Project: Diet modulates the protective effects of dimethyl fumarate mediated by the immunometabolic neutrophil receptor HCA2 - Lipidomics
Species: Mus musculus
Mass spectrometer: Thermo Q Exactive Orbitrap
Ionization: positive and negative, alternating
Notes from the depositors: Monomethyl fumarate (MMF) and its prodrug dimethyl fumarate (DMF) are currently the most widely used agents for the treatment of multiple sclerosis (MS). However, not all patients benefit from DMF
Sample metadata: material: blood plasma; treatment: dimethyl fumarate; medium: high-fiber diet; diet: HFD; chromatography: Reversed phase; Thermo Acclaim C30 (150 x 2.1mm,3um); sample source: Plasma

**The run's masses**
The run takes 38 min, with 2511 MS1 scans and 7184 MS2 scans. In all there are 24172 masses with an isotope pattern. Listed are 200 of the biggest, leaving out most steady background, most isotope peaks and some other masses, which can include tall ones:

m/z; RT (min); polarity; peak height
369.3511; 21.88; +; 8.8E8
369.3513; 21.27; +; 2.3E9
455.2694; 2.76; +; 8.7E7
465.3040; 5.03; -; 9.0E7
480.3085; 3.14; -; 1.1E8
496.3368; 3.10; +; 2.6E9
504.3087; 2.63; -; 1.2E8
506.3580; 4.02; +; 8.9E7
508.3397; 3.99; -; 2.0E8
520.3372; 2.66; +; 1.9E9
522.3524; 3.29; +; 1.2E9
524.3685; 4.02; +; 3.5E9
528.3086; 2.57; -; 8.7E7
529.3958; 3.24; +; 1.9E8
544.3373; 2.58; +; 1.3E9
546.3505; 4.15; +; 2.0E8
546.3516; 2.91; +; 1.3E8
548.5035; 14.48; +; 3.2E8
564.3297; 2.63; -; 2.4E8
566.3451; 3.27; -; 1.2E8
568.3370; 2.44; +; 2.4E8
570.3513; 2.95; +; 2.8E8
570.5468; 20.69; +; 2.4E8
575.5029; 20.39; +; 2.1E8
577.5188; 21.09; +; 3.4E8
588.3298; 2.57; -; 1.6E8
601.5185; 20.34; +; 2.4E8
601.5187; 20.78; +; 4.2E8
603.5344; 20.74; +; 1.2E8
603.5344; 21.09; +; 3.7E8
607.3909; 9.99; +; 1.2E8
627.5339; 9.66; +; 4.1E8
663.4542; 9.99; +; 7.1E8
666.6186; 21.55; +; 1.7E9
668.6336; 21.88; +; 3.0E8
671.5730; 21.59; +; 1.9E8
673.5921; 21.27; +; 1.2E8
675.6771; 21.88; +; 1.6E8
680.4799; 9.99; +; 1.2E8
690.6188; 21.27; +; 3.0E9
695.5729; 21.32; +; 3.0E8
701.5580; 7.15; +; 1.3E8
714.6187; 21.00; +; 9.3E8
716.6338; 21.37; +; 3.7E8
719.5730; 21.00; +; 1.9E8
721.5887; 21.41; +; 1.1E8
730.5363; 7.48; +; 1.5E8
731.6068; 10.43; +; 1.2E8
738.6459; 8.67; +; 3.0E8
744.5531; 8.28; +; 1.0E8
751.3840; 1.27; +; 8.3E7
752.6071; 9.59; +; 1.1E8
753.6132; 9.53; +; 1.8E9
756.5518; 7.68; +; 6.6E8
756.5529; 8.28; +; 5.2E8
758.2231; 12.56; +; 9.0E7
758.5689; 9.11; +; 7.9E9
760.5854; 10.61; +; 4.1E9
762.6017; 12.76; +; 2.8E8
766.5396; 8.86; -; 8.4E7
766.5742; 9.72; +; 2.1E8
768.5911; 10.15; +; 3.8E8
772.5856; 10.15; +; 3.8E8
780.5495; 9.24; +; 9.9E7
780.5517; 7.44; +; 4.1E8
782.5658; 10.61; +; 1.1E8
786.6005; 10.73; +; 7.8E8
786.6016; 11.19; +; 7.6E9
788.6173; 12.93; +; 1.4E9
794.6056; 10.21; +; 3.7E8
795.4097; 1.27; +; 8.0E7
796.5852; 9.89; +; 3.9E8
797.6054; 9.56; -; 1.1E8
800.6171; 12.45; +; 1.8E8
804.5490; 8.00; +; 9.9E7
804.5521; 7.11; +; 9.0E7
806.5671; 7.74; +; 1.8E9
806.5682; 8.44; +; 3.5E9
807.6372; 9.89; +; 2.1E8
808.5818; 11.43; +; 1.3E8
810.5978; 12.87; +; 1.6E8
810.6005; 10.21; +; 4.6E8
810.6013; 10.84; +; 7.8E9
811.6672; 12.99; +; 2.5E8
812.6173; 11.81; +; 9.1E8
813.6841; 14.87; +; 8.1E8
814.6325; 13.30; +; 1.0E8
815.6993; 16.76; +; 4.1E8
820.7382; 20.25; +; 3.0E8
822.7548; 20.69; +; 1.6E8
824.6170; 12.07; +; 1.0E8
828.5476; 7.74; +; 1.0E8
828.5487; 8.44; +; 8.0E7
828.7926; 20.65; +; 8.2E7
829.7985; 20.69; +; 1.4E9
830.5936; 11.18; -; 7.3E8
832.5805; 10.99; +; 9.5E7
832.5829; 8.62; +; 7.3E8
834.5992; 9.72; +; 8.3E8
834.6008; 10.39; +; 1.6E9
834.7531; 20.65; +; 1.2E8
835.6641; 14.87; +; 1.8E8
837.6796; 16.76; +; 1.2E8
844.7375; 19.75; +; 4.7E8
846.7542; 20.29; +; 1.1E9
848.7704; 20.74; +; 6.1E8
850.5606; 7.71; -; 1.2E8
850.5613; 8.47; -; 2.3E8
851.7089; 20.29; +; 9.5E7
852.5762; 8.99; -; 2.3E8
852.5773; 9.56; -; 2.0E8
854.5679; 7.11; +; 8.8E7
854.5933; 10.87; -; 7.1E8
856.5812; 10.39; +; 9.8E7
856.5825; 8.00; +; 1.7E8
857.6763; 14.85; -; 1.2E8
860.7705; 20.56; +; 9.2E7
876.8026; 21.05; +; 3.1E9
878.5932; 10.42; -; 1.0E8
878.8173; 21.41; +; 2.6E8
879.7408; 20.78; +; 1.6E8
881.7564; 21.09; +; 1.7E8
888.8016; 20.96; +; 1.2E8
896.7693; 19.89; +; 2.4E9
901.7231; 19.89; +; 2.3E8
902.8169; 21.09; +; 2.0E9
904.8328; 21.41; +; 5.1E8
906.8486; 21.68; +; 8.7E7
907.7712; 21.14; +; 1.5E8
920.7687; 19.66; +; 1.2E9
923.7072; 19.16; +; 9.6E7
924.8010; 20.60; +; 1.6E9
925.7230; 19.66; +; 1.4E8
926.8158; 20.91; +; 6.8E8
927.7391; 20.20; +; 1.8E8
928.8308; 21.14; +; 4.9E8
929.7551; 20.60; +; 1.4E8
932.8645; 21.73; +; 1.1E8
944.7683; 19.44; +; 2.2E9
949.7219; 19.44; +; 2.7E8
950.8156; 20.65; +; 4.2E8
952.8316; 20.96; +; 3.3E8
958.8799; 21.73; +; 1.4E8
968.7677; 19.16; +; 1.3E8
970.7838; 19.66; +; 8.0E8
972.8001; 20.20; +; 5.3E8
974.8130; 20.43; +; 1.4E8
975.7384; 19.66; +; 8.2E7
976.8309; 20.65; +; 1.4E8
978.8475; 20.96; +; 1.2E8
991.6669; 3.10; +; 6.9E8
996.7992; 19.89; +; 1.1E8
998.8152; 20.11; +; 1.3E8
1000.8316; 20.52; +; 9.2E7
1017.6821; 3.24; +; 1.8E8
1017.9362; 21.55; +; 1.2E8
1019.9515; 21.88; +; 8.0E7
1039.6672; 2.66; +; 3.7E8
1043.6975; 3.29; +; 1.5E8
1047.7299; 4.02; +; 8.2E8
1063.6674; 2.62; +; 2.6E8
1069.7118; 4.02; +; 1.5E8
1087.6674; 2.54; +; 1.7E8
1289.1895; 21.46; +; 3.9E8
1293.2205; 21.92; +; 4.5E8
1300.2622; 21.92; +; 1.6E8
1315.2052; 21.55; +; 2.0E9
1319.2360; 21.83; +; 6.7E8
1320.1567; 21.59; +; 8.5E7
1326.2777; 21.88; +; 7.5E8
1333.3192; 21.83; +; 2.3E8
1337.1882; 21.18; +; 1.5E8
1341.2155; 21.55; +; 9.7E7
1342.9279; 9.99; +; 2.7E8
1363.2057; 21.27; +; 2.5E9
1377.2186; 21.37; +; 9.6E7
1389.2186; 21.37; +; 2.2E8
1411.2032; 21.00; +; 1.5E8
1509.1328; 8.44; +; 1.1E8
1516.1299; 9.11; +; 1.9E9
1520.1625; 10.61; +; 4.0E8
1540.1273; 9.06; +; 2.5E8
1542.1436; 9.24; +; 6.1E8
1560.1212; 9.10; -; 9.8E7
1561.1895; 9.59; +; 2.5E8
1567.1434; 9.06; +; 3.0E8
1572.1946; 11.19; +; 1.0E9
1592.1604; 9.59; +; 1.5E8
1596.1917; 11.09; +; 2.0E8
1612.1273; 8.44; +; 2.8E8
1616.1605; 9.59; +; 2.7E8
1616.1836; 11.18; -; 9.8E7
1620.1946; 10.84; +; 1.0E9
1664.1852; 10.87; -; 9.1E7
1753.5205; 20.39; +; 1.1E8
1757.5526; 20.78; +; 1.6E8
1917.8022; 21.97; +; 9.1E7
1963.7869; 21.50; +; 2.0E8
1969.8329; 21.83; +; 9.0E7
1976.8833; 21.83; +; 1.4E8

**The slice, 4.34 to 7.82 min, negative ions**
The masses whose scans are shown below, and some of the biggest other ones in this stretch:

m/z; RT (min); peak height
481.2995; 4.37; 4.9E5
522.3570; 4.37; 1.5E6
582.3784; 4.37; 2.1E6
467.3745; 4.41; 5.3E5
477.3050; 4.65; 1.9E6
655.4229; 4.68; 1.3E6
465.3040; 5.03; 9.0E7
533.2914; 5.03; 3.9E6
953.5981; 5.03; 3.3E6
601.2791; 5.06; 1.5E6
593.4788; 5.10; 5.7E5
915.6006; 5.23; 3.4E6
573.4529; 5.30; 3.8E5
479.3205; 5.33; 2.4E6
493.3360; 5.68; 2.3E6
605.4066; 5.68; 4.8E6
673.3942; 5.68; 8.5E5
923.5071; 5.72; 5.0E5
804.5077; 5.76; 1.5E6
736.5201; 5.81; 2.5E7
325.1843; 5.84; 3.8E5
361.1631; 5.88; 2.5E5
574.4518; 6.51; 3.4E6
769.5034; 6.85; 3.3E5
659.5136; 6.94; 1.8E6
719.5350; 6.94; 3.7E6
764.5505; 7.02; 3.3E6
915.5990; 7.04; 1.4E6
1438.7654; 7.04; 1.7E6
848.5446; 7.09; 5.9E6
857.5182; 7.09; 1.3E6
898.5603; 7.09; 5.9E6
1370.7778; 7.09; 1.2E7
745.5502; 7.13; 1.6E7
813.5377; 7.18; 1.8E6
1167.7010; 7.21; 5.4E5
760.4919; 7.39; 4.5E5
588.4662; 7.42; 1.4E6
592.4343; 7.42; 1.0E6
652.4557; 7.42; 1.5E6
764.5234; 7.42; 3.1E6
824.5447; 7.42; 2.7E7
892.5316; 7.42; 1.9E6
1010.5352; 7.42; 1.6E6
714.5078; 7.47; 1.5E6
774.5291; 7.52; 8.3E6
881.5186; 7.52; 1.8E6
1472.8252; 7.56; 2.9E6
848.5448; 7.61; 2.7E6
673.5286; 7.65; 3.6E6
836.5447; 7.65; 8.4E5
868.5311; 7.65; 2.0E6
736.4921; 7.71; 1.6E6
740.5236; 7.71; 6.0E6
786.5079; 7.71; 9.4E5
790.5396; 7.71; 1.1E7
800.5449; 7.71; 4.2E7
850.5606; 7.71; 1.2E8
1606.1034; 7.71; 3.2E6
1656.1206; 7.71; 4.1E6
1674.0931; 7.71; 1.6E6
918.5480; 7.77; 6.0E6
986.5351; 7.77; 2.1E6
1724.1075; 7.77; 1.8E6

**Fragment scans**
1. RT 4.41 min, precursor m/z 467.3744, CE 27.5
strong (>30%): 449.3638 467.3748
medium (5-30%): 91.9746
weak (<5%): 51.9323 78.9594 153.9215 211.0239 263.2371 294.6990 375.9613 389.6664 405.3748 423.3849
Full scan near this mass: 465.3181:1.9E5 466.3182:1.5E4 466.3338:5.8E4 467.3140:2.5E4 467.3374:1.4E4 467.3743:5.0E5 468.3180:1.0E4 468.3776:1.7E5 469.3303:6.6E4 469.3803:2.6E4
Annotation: Ion C28H51O5-, likely [M-H]- of C28H52O5; structure open. Estimated probability 0.92.
Possible structures for C28H52O5 [M-H]- (probability): 11-oxooctacosanedioic acid, O=C(O)CCCCCCCCCCCCCCCCC(=O)CCCCCCCCCC(=O)O (0.07) | not listed (0.93)
Fragment ions: 263.2371 C18H31O- | 405.3748 C27H49O2- (loss of CH2O3) | 423.3849 C27H51O3- (loss of CO2) | 449.3638 C28H49O4- (loss of H2O) | 467.3748 C28H51O5- (precursor)

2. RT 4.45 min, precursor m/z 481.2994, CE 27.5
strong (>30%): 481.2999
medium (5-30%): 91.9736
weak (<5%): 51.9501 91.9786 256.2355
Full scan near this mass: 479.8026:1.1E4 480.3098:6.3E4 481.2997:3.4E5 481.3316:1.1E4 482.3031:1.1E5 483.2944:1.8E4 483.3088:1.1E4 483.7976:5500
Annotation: Tentative composition C27H45O5S-.

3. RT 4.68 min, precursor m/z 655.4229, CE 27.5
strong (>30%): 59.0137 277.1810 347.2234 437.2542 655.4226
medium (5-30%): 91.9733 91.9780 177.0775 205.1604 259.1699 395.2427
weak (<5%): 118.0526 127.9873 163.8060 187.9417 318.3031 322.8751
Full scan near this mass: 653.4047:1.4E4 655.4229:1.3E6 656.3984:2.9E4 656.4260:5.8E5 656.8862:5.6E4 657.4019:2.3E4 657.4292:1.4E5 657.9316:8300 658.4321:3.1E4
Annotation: Ion C39H59O8-, likely [M-H]- of C39H60O8; structure open. Estimated probability 0.96. Class: Benzene and substituted derivatives.
Possible structures for C39H60O8 [M-H]- (probability): CC(C)(C)c1cc(CCC(=O)OCC(CO)(CO)COC(=O)CCc2cc(C(C)(C)C)c(O)c(C(C)(C)C)c2)cc(C(C)(C)C)c1O (0.55) | not listed (0.45)
Fragment ions: 59.0137 C2H3O2- | 177.0775 C7H13O5- | 205.1604 C14H21O- | 259.1699 C17H23O2- | 277.1810 C17H25O3- | 347.2234 C21H31O4- | 395.2427 C22H35O6- | 437.2542 C24H37O7- | 655.4226 C39H59O8- (precursor)

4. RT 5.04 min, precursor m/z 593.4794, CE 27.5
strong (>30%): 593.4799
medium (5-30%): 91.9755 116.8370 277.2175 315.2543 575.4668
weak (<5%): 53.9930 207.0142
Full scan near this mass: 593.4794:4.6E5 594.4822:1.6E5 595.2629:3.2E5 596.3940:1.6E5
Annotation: Tentative composition C36H65O6-. Estimated probability 0.63.
Fragment ions: 277.2175 C18H29O2- | 315.2543 C18H35O4- | 575.4668 C36H63O5- (loss of H2O) | 593.4799 C36H65O6- (precursor)

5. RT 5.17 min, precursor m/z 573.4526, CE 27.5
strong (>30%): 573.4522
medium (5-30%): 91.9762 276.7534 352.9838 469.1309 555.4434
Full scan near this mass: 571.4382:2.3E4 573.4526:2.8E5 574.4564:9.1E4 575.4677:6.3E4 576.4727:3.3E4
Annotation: Tentative composition C36H61O5-. Estimated probability 0.50.
Fragment ions: 555.4434 C36H59O4- (loss of H2O) | 573.4522 C36H61O5- (precursor)

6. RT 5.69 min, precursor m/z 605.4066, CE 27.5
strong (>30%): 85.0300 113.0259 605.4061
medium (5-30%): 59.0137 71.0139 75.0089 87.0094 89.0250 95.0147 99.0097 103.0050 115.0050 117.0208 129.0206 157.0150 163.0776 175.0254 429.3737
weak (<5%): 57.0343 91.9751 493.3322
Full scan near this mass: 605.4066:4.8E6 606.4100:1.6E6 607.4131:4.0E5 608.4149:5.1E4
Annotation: Composition C35H57O8-; not identified further. Estimated probability 1.00.
Fragment ions: 59.0137 C2H3O2- | 71.0139 C3H3O2- | 75.0089 C2H3O3- | 85.0300 C4H5O2- | 87.0094 C3H3O3- | 89.0250 C3H5O3- | 95.0147 C5H3O2- | 99.0097 C4H3O3- | 103.0050 C3H3O4- | 113.0259 C5H5O3- | 115.0050 C4H3O4- | 117.0208 C4H5O4- | 129.0206 C5H5O4- | 157.0150 C6H5O5- | 163.0776 C10H11O2- | 175.0254 C6H7O6- | 429.3737 C29H49O2- (loss of C6H8O6) | 605.4061 C35H57O8- (precursor)

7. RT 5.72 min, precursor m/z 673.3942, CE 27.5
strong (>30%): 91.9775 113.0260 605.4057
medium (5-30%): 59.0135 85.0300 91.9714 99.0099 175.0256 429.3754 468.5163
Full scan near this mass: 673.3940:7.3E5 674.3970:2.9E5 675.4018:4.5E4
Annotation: Ion C36H58NaO10-, likely [M-H+HCOONa]- of C35H58O8; structure open. Another ion of the same compound would help confirm this. Estimated probability 0.91.
Fragment ions: 59.0135 C2H3O2- | 85.0300 C4H5O2- | 99.0099 C4H3O3- | 113.0260 C5H5O3- | 175.0256 C6H7O6-

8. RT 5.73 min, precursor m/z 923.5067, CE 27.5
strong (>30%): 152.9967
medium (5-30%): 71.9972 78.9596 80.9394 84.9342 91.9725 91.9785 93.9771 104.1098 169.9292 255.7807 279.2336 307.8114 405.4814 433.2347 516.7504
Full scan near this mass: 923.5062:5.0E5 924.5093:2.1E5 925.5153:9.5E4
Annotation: Tentative composition C45H81O15P2-. The call may need more than this one scan. Estimated probability 0.65.
Fragment ions: 78.9596 O3P- | 152.9967 C3H6O5P- | 279.2336 C18H31O2-

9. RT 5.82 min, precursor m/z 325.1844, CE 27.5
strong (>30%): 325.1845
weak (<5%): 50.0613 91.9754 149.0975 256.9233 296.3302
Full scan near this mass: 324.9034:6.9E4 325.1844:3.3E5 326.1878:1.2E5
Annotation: Tentative composition C18H29O3S-.

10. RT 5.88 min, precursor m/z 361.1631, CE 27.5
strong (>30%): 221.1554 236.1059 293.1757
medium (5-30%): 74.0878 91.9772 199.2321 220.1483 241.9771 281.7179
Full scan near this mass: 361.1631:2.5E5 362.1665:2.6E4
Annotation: Ion C18H26NaO6-, likely [M-H+HCOONa]- of C17H26O4; structure open. Another ion of the same compound would help confirm this. Estimated probability 0.87.
Fragment ions: 220.1483 C14H20O2-• | 221.1554 C14H21O2- (loss of C4H5NaO4) | 236.1059 C13H16O4-•

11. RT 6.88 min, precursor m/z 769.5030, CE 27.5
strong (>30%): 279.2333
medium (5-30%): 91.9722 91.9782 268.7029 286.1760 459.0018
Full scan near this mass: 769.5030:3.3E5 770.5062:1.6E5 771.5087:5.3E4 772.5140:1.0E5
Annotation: Ion C42H74O10P-, likely [M-H]- of C42H75O10P; structure open. Estimated probability 0.80. Class: Glycerophospholipids.
Fragment ions: 279.2333 C18H31O2-

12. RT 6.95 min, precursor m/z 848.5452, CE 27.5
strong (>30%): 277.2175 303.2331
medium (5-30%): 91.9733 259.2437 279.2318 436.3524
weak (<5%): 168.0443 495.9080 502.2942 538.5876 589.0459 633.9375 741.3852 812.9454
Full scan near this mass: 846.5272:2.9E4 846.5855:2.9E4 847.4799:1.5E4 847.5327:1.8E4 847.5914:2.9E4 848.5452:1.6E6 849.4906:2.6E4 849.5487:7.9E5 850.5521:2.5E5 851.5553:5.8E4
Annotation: Ion C47H79NO10P-, likely [M+HCOO]- of C46H78NO8P; structure open. Estimated probability 0.91.
Fragment ions: 259.2437 C19H31- | 277.2175 C18H29O2- | 279.2318 C18H31O2- | 303.2331 C20H31O2- | 502.2942 C25H45NO7P-

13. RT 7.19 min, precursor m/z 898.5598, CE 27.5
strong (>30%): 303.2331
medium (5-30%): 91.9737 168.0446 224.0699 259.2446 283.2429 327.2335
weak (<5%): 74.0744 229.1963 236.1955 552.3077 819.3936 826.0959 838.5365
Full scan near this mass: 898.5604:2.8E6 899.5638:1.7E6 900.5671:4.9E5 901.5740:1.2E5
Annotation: phosphatidylcholine; PC 20:4_22:6; C50H80NO8P; [M+HCOO]-.
Fragment ions: 168.0446 C4H11NO4P- | 224.0699 C7H15NO5P- | 229.1963 C17H25- | 259.2446 C19H31- | 283.2429 C21H31- | 303.2331 C20H31O2- | 838.5365 C49H77NO8P- (loss of C2H4O2)

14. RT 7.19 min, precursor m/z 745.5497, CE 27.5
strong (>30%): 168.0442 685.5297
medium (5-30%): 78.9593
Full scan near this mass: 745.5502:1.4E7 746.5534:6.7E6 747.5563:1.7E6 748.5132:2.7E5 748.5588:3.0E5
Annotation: Lipid SM 34:2;O2 (C39H77N2O6P, [M+HCOO]-); chains and positions are not fixed. Estimated probability 0.95.
Fragment ions: 78.9593 O3P- | 168.0442 C4H11NO4P- | 685.5297 C38H74N2O6P- (loss of C2H4O2)

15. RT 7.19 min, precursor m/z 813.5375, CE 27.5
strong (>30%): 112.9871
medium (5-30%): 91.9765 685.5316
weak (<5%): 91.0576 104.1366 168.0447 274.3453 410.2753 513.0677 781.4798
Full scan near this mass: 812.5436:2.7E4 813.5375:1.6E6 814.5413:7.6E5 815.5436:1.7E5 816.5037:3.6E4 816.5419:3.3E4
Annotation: Comes out with scan 14, and the two masses fit one molecule, C39H77N2O6P, as [M+HCOO]- there and [M+HCOO+HCOONa]- here. So this ion is probably C41H79N2NaO10P-.
Fragment ions: 112.9871 C2H2NaO4-

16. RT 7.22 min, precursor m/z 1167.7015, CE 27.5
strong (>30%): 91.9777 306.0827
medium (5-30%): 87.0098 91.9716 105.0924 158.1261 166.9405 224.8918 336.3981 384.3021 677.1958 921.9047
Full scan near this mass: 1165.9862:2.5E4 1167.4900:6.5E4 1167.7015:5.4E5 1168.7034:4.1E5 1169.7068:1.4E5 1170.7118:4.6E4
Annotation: By mass alone: 105.0924 C5H13O2-, 87.0098 C3H3O3-.

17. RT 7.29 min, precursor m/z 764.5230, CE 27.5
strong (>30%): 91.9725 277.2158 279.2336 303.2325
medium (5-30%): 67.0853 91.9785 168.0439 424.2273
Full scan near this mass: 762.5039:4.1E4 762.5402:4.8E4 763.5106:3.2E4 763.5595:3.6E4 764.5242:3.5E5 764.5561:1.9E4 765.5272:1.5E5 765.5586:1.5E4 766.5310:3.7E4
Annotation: Ion C43H75NO8P-, likely [M-H]- of C43H76NO8P; structure open. Estimated probability 0.97. Class: Glycerophospholipids.
Fragment ions: 168.0439 C4H11NO4P- | 279.2336 C18H31O2- | 303.2325 C20H31O2- | 424.2273 C22H35NO5P-

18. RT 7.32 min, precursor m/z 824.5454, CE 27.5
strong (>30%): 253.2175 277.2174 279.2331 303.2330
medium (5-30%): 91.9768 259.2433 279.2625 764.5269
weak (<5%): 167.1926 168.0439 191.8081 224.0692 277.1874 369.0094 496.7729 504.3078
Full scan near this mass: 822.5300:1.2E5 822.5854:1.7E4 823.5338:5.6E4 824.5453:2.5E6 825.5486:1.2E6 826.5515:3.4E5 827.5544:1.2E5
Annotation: [M+HCOO]- of PC 36:5, C44H78NO8P (rule-based lipid annotation).
Fragment ions: 168.0439 C4H11NO4P- | 253.2175 C16H29O2- | 259.2433 C19H31- | 277.2174 C18H29O2- | 279.2331 C18H31O2- | 303.2330 C20H31O2- | 764.5269 C43H75NO8P- (loss of C2H4O2)

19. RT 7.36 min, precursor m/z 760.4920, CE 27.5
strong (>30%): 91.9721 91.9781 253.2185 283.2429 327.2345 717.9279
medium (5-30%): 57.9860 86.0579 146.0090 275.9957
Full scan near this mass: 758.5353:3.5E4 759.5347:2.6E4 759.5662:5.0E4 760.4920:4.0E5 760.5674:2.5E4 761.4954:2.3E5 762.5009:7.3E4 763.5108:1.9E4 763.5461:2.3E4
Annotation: Lipid PE 38:7 (C43H72NO8P, [M-H]-); chains and positions are not fixed. Estimated probability 0.92.
Fragment ions: 146.0090 C4H4NO5- | 253.2185 C16H29O2- | 283.2429 C21H31- | 327.2345 C22H31O2-

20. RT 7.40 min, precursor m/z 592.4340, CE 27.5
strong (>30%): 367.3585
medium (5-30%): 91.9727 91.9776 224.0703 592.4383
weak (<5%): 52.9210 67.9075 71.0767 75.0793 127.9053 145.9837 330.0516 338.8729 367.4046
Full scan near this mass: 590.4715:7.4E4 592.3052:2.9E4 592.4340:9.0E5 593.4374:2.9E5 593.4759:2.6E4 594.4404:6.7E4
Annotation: Composition C31H63NO7P-; not identified further. Another ion of the same compound would help confirm this. Estimated probability 0.96.
Fragment ions: 224.0703 C7H15NO5P- | 367.3585 C24H47O2- | 592.4383 C31H63NO7P- (precursor)

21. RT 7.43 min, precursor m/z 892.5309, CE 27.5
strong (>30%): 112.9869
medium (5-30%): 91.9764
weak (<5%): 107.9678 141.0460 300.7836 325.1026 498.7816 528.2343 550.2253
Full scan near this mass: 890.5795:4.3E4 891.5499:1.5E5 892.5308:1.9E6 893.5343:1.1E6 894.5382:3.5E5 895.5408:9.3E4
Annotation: Appears at about the same time as scan 18, and together they fit one molecule, C44H78NO8P, as [M+HCOO]- there and [M+HCOO+HCOONa]- here. So this ion is probably C46H80NNaO12P-.
Fragment ions: 112.9869 C2H2NaO4-

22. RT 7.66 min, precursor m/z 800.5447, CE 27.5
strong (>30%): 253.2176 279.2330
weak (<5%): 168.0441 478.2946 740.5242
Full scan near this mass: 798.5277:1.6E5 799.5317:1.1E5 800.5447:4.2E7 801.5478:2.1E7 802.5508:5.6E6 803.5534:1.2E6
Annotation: Lipid: PC 16:1_18:2 (C42H78NO8P, [M+HCOO]-).
Fragment ions: 253.2176 C16H29O2- | 279.2330 C18H31O2- | 478.2946 C23H45NO7P- | 740.5242 C41H75NO8P- (loss of C2H4O2)

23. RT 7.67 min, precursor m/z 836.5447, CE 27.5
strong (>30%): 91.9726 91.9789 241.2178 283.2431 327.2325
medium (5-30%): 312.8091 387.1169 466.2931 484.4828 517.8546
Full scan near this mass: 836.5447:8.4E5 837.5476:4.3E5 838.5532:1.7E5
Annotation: Comes out with scan 22, and together they fit one molecule, C42H78NO8P, as [M+HCOO]- there and [M-H+CH3COONa]- here. Without that clue: Composition C46H79NO10P-; not identified further. Estimated probability 0.98. Class: Glycerophospholipids.
Fragment ions: 241.2178 C15H29O2- | 283.2431 C21H31- | 466.2931 C22H45NO7P-

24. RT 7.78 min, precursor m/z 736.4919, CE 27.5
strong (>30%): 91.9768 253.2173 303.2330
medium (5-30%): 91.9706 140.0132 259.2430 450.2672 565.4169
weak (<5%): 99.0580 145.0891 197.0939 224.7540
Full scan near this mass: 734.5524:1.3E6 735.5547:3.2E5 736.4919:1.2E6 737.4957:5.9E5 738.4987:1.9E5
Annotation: The fragments point to phosphatidylethanolamine: PE 16:1_20:4, C41H72NO8P, [M-H]-.
Fragment ions: 140.0132 C2H7NO4P- | 253.2173 C16H29O2- | 259.2430 C19H31- | 303.2330 C20H31O2- | 450.2672 C21H41NO7P-

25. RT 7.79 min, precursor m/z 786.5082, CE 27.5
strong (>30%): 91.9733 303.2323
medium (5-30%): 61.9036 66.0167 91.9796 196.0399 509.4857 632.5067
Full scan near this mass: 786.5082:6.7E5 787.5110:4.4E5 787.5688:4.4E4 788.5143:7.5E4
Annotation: phosphatidylethanolamine; PE 20:4_20:4; C45H74NO8P; [M-H]-.
Fragment ions: 303.2323 C20H31O2-

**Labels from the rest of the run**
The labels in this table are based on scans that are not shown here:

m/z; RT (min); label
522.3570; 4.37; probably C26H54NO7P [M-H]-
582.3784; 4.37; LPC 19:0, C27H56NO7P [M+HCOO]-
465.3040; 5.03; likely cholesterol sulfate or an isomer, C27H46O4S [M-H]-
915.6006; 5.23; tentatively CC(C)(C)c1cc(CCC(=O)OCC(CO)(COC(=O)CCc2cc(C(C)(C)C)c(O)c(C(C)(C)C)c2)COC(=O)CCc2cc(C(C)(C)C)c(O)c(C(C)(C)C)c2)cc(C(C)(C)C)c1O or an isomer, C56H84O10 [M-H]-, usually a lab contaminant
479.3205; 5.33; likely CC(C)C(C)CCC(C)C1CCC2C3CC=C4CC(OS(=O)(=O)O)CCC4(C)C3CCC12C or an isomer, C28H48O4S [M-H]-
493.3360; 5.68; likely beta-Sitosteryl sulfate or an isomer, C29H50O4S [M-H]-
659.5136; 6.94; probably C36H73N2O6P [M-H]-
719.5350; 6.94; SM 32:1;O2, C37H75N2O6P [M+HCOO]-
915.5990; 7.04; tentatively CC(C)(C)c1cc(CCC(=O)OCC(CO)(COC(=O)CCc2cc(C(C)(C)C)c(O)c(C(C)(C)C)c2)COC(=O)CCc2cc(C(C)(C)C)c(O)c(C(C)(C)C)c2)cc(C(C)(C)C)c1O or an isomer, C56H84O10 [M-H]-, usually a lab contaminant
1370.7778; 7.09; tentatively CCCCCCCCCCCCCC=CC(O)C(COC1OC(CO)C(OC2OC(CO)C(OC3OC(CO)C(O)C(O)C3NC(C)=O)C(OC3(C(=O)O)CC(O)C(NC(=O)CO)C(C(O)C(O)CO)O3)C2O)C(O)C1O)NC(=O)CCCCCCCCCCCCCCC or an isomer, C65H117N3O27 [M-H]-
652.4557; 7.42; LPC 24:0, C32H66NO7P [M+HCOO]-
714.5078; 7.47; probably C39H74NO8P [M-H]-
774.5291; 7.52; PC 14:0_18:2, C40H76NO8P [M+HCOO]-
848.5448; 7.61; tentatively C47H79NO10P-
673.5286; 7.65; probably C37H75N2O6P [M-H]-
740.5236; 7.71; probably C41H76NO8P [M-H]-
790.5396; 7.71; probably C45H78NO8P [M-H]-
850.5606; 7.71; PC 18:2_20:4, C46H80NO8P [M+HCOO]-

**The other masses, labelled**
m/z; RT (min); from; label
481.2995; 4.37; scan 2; tentatively C27H45O5S-
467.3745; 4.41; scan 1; probably C28H52O5 [M-H]-
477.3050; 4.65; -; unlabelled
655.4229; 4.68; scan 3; probably C39H60O8 [M-H]-
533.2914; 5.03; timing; probably [M-H+HCOONa]- of the molecule that gives 465.3040 (likely cholesterol sulfate or an isomer)
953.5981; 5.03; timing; probably [2M+Na-2H]- of the molecule that gives 465.3040 (likely cholesterol sulfate or an isomer)
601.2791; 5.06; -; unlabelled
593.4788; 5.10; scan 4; tentatively C36H65O6-
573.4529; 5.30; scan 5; tentatively C36H61O5-
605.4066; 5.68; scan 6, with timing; probably [M-H]- of the molecule that gives 673.3942 (C35H58O8)
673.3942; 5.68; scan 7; probably C35H58O8 [M-H+HCOONa]-
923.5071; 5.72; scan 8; tentatively C45H81O15P2-
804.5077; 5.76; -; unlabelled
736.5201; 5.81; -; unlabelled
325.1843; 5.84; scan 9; tentatively C18H29O3S-
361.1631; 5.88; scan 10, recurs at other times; probably C17H26O4 [M-H+HCOONa]- (perhaps background, or a peak's tail)
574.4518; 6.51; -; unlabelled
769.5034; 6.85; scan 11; probably C42H75O10P [M-H]-
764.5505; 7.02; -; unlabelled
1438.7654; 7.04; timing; probably [M-H+HCOONa]- of the molecule that gives 1370.7778 (C65H117N3O27)
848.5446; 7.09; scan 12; probably C46H78NO8P [M+HCOO]-
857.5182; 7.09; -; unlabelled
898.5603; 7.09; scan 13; PC 20:4_22:6, C50H80NO8P [M+HCOO]-
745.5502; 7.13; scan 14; SM 34:2;O2, C39H77N2O6P [M+HCOO]-
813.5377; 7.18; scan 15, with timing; probably [M+HCOO+HCOONa]- of the molecule that gives 745.5502 (SM 34:2;O2)
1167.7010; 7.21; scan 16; unlabelled
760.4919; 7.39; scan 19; PE 38:7, C43H72NO8P [M-H]-
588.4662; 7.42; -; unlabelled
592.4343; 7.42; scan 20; probably C31H63NO7P-
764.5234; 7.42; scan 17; probably C43H76NO8P [M-H]-
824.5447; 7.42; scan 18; PC 36:5, C44H78NO8P [M+HCOO]-
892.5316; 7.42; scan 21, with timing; probably [M+HCOO+HCOONa]- of the molecule that gives 824.5447 (PC 36:5)
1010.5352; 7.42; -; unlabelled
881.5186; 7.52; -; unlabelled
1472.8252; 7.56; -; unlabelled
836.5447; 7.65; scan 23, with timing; C46H79NO10P-, though it may just be [M-H+CH3COONa]- of the molecule that gives 800.5449 (PC 16:1_18:2)
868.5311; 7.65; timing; probably [M+HCOO+HCOONa]- of the molecule that gives 800.5449 (PC 16:1_18:2)
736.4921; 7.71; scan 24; PE 16:1_20:4, C41H72NO8P [M-H]-
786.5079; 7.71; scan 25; PE 20:4_20:4, C45H74NO8P [M-H]-
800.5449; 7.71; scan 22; PC 16:1_18:2, C42H78NO8P [M+HCOO]-
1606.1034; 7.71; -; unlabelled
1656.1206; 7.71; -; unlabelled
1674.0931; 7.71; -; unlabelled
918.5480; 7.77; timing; probably [M+HCOO+HCOONa]- of the molecule that gives 850.5606 (PC 18:2_20:4)
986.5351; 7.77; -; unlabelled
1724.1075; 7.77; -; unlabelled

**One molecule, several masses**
- At 5.03 min, 3 masses probably come from one molecule, likely cholesterol sulfate or an isomer (C27H46O4S): 465.3040 [M-H]-, 533.2914 [M-H+HCOONa]- and 953.5981 [2M+Na-2H]-.
- At 5.68 min, 2 masses probably come from one molecule, C35H58O8: 673.3942 [M-H+HCOONa]- and 605.4066 [M-H]-.
- At 7.09 min, 2 masses probably come from one molecule, tentatively CCCCCCCCCCCCCC=CC(O)C(COC1OC(CO)C(OC2OC(CO)C(OC3OC(CO)C(O)C(O)C3NC(C)=O)C(OC3(C(=O)O)CC(O)C(NC(=O)CO)C(C(O)C(O)CO)O3)C2O)C(O)C1O)NC(=O)CCCCCCCCCCCCCCC or an isomer (C65H117N3O27): 1370.7778 [M-H]- and 1438.7654 [M-H+HCOONa]-.
- At 7.13 min, 2 masses probably come from one molecule, SM 34:2;O2 (C39H77N2O6P): 745.5502 [M+HCOO]- and 813.5377 [M+HCOO+HCOONa]-.
- At 7.42 min, 2 masses probably come from one molecule, PC 36:5 (C44H78NO8P): 824.5447 [M+HCOO]- and 892.5316 [M+HCOO+HCOONa]-.
- At 7.71 min, 2 masses probably come from one molecule, PC 16:1_18:2 (C42H78NO8P): 800.5449 [M+HCOO]- and 868.5311 [M+HCOO+HCOONa]-.
- At 7.71 min, 2 masses probably come from one molecule, PC 18:2_20:4 (C46H80NO8P): 850.5606 [M+HCOO]- and 918.5480 [M+HCOO+HCOONa]-.